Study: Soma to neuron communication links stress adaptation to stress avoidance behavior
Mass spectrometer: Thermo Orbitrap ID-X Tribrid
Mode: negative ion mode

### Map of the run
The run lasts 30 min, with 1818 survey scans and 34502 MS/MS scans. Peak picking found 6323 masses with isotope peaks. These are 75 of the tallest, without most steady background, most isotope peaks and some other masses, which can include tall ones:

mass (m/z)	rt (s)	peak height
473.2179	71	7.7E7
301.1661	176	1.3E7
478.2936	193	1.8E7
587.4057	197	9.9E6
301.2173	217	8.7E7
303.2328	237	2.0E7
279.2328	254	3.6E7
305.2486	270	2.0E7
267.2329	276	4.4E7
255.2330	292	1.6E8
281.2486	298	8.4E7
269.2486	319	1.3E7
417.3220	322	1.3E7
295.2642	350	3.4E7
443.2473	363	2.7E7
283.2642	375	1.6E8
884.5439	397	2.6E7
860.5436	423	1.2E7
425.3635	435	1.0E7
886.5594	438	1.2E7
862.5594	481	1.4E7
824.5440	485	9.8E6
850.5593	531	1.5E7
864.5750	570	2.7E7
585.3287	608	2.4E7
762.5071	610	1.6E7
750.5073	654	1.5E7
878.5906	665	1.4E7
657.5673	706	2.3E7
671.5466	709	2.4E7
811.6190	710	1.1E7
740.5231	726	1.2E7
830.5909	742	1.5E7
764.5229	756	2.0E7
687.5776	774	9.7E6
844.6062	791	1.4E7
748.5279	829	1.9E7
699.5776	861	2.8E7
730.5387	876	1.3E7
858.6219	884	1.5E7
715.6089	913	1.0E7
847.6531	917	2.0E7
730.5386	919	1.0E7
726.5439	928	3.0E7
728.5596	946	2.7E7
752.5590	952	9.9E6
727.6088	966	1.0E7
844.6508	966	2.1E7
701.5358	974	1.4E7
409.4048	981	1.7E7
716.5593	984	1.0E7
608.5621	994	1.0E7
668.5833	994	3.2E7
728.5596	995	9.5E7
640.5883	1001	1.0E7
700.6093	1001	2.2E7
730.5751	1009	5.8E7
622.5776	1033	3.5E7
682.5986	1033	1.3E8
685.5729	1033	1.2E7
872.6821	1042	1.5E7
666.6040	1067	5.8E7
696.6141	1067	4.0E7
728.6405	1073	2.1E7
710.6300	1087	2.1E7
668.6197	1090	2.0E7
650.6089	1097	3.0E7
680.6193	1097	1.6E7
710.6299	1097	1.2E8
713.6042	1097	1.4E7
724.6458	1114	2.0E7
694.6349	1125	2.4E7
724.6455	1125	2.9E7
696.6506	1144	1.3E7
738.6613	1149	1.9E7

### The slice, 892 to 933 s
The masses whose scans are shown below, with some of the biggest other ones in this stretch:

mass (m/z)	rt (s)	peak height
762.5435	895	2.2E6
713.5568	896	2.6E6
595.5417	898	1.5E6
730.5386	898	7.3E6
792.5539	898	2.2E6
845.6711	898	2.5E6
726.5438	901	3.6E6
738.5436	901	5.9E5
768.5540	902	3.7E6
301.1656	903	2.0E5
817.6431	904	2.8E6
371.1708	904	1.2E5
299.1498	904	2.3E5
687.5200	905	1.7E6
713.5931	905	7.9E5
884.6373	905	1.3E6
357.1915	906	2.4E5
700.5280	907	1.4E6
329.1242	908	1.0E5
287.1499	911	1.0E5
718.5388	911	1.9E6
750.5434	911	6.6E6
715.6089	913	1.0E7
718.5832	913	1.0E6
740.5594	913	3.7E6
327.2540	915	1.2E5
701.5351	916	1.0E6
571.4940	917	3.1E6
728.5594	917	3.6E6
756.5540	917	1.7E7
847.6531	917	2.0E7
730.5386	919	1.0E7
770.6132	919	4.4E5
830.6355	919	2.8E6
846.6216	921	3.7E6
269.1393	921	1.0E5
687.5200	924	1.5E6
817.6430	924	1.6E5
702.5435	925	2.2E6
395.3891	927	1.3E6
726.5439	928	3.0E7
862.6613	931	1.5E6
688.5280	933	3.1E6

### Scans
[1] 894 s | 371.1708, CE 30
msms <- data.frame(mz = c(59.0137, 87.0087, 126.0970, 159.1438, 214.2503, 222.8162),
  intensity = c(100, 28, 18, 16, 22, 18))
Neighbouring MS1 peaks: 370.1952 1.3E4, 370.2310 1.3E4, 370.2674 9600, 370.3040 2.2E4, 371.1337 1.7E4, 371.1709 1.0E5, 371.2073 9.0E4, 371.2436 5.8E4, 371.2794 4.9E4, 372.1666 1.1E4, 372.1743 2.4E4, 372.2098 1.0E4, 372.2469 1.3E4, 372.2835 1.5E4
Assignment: Best ion formula, uncertain: C18H27O8-. (p = 0.72) The spectrum may be mixed.
Fragment ions:
- 87.0087 = C3H3O3-
- 59.0137 = C2H3O2-

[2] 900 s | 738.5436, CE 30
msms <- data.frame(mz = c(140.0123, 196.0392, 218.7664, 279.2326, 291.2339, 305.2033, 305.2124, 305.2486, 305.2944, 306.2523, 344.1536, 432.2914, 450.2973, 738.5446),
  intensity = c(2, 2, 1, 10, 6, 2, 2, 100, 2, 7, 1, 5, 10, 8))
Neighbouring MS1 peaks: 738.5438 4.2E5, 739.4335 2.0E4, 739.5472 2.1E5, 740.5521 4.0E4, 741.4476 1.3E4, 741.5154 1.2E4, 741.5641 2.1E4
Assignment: Ion C42H77NO7P-, likely [M-H]- of C42H78NO7P; structure open. (p = 0.98).
Fragment ions:
- 738.5446 = precursor
- 305.2486 = C20H33O2-
- 291.2339 = C19H31O2-
- 279.2326 = C18H31O2-

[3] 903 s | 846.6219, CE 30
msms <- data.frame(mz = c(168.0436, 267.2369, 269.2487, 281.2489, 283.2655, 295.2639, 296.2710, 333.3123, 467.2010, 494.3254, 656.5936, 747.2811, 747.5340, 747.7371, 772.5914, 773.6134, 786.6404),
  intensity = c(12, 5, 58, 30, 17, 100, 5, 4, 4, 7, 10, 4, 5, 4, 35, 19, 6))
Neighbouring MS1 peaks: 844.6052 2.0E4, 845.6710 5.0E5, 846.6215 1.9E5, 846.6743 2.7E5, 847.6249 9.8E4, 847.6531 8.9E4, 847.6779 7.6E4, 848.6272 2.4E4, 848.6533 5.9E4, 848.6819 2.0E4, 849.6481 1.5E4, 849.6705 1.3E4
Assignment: Ion C46H89NO10P-, likely [M+CH3COO]- of C44H86NO8P; structure open. (p = 0.79) Likely class: Glycerophospholipids. The spectrum may be mixed.
Fragment ions:
- 747.5340 = C44H76O7P-
- 494.3254 = C24H49NO7P-
- 295.2639 = C19H35O2-
- 281.2489 = C18H33O2-
- 269.2487 = C17H33O2-
- 168.0436 = C4H11NO4P-

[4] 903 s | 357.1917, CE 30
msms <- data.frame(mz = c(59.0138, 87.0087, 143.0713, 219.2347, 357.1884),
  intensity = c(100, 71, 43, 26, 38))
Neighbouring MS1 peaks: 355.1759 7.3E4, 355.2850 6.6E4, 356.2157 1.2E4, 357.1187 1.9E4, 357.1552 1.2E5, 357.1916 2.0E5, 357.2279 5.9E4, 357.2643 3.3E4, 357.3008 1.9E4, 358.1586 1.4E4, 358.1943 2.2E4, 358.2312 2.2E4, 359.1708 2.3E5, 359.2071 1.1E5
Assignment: Best ion formula, uncertain: C18H29O7-. (p = 0.84) The spectrum may be mixed.
Fragment ions:
- 357.1884 = precursor
- 143.0713 = C7H11O3-
- 87.0087 = C3H3O3-
- 59.0138 = C2H3O2-

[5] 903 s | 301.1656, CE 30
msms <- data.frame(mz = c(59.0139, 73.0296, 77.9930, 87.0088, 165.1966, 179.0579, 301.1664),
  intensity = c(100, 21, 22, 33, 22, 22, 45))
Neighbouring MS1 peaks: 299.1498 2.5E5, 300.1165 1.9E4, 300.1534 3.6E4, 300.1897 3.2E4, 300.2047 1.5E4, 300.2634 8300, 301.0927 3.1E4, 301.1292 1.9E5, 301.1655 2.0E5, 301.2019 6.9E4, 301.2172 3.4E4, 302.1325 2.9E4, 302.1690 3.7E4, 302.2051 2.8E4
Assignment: Best ion formula, uncertain: C15H25O6-. (p = 0.81) The spectrum may be mixed.
Fragment ions:
- 301.1664 = precursor
- 87.0088 = C3H3O3-
- 73.0296 = C3H5O2-
- 59.0139 = C2H3O2-

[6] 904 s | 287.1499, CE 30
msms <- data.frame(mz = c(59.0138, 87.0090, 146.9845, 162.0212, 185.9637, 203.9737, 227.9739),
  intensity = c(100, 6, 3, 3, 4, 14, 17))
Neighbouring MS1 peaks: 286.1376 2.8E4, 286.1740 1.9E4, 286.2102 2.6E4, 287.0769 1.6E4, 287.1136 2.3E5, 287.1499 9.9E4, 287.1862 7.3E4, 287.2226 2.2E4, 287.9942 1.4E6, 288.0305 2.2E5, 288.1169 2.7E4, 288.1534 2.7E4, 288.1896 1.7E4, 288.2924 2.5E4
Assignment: Best ion formula, uncertain: C14H23O6-. (p = 0.57) The spectrum may be mixed.
Fragment ions:
- 87.0090 = C3H3O3-
- 59.0138 = C2H3O2-

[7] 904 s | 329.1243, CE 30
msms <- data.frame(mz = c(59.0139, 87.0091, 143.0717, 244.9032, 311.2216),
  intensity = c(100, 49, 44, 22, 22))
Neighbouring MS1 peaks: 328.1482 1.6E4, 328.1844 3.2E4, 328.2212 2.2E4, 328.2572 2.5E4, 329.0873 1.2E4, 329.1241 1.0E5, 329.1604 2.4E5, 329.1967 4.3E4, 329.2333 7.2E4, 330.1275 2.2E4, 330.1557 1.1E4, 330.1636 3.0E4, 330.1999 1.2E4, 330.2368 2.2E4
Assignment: Best ion formula, uncertain: C15H21O8-. This scan alone may not settle the call. (p = 0.88) The spectrum may be mixed.
Fragment ions:
- 143.0717 = C7H11O3-
- 87.0091 = C3H3O3-
- 59.0139 = C2H3O2-

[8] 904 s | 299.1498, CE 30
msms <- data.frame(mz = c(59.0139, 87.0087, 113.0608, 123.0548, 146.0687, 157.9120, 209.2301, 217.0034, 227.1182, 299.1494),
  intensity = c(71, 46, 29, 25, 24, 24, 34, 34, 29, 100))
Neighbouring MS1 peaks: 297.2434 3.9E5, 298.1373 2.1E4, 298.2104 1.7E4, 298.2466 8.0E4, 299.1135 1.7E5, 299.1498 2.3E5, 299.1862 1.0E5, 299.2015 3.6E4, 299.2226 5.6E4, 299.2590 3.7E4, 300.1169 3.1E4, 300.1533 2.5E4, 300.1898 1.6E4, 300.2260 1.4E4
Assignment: Composition C15H23O6-; not identified further. This scan alone may not settle the call. The spectrum may be mixed.

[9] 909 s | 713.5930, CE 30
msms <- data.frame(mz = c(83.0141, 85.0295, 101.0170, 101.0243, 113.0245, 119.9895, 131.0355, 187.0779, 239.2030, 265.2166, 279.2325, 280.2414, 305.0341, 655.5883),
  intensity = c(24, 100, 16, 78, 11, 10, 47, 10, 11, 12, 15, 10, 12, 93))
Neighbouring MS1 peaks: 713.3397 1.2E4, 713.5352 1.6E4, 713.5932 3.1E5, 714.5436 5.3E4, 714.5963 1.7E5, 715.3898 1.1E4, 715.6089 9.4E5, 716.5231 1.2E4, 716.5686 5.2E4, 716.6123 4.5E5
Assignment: The ion is best explained as C42H81O8-.
Fragment ions:
- 655.5883 = C40H79O6- (loss of C2H2O2)
- 279.2325 = C18H31O2-
- 265.2166 = C17H29O2-
- 131.0355 = C5H7O4-
- 113.0245 = C5H5O3-
- 101.0243 = C4H5O3-
- 85.0295 = C4H5O2-
- 83.0141 = C4H3O2-

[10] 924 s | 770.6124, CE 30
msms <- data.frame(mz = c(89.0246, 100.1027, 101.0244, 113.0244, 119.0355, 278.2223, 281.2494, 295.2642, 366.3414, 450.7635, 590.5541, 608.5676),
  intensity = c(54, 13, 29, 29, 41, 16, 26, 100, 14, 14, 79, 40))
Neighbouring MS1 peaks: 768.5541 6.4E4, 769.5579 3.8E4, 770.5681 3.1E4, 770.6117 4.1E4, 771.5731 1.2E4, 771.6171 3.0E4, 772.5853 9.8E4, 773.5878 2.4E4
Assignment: [M-H]- of HexCer 38:1;O3, C44H85NO9. (p = 0.90).
Fragment ions:
- 295.2642 = C19H35O2-
- 281.2494 = C18H33O2-
- 119.0355 = C4H7O4-
- 113.0244 = C5H5O3-
- 101.0244 = C4H5O3-
- 89.0246 = C3H5O3-

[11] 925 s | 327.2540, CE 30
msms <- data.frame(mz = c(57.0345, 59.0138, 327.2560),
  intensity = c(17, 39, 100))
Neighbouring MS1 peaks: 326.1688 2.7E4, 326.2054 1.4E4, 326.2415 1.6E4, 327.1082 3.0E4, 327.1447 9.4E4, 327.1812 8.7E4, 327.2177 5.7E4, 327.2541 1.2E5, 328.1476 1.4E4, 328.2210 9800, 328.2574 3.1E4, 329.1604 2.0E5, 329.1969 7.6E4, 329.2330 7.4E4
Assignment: Composition C19H35O4-; not identified further. (p = 0.98).
Fragment ions:
- 327.2560 = precursor
- 59.0138 = C2H3O2-
- 57.0345 = C3H5O-

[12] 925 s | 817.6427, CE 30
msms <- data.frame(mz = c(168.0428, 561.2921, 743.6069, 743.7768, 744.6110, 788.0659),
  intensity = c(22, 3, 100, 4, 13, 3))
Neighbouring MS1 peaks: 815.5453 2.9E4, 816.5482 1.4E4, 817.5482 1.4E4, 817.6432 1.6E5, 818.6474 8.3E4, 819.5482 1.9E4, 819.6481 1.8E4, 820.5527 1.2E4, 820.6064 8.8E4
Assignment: [M+CH3COO]- of SM 38:1;O2, C43H87N2O6P. (p = 0.98).
Fragment ions:
- 743.6069 = C42H84N2O6P- (loss of C3H6O2)
- 168.0428 = C4H11NO4P-

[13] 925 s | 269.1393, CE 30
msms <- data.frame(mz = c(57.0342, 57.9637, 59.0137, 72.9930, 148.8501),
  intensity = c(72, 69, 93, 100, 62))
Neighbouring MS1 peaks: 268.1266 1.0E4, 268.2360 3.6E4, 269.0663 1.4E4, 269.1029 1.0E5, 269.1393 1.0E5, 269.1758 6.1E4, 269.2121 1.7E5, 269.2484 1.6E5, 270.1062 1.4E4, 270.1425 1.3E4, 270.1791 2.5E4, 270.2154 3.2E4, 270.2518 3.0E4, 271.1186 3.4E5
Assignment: Composition C14H21O5-; not identified further. (p = 0.91).
Fragment ions:
- 72.9930 = C2HO3-
- 59.0137 = C2H3O2-
- 57.0342 = C3H5O-

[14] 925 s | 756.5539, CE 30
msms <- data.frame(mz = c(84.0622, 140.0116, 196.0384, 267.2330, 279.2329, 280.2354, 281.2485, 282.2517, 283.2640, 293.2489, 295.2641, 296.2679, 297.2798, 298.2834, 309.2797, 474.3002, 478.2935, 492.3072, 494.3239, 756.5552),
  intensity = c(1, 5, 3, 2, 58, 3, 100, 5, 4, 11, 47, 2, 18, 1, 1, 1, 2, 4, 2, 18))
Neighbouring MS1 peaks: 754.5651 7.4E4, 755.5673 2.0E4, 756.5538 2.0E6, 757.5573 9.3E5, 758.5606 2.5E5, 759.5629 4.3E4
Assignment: phosphatidylethanolamine; PE 37:2; C42H80NO8P; [M-H]-.
Fragment ions:
- 756.5552 = precursor
- 297.2798 = C19H37O2-
- 295.2641 = C19H35O2-
- 293.2489 = C19H33O2-
- 281.2485 = C18H33O2-
- 279.2329 = C18H31O2-
- 140.0116 = C2H7NO4P-

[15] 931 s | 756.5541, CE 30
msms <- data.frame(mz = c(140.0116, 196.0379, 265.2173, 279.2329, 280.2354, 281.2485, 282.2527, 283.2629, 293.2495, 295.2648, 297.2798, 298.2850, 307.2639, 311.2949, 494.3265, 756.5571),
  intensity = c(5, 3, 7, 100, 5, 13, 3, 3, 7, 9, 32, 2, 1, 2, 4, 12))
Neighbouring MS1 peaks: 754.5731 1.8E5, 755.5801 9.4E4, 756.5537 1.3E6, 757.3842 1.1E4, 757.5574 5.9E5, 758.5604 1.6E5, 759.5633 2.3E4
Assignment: [M-H]- of PE 18:2_19:0, C42H80NO8P (rule-based lipid annotation). Chain lengths come from the fragments; sn-positions and double-bond positions are open.
Fragment ions:
- 756.5571 = precursor
- 297.2798 = C19H37O2-
- 295.2648 = C19H35O2-
- 293.2495 = C19H33O2-
- 281.2485 = C18H33O2-
- 279.2329 = C18H31O2-
- 265.2173 = C17H29O2-
- 140.0116 = C2H7NO4P-

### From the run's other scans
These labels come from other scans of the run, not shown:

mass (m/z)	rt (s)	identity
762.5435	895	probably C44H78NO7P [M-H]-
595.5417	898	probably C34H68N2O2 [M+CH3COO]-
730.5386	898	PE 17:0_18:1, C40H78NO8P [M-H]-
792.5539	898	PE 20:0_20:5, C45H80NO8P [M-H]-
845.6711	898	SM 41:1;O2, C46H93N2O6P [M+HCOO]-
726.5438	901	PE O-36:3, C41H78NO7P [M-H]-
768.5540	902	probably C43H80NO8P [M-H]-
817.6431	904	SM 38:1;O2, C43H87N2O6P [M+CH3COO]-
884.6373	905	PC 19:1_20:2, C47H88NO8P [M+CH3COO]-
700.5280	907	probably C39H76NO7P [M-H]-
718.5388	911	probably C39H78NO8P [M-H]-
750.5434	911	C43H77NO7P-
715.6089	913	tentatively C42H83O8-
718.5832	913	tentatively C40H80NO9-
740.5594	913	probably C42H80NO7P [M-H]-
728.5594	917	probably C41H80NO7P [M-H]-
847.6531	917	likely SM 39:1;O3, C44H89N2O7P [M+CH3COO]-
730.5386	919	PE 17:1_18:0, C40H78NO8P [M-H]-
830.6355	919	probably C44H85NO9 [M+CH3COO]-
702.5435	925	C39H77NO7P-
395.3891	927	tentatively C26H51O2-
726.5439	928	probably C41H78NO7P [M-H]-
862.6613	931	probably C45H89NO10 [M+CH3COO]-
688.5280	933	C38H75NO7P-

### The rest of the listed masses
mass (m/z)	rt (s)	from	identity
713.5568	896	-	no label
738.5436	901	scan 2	probably C42H78NO7P [M-H]-
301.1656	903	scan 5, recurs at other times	tentatively C15H25O6- (the spectrum may be mixed) (perhaps background, or a peak's tail)
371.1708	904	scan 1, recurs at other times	tentatively C18H27O8- (the spectrum may be mixed) (perhaps background, or a peak's tail)
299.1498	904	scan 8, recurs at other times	probably C15H23O6- (the spectrum may be mixed) (perhaps background, or a peak's tail)
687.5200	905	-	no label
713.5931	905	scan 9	C42H81O8-
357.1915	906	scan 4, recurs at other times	tentatively C18H29O7- (the spectrum may be mixed) (perhaps background, or a peak's tail)
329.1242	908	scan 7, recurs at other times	tentatively C15H21O8- (the spectrum may be mixed) (perhaps background, or a peak's tail)
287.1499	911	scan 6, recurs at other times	tentatively C14H23O6- (the spectrum may be mixed) (perhaps background, or a peak's tail)
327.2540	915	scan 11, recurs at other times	C19H35O4- (perhaps background, or a peak's tail)
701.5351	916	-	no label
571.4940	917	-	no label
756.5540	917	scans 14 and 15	PE 37:2, C42H80NO8P [M-H]-
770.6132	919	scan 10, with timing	probably [M-H]- of the molecule that gives 830.6355 (C44H85NO9)
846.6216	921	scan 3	probably C44H86NO8P [M+CH3COO]- (the spectrum may be mixed)
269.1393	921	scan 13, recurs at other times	C14H21O5- (perhaps background, or a peak's tail)
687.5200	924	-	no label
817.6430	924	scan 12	SM 38:1;O2, C43H87N2O6P [M+CH3COO]-

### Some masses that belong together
- At 919 s, 2 masses probably come from one molecule, C44H85NO9: 830.6355 [M+CH3COO]- and 770.6132 [M-H]-.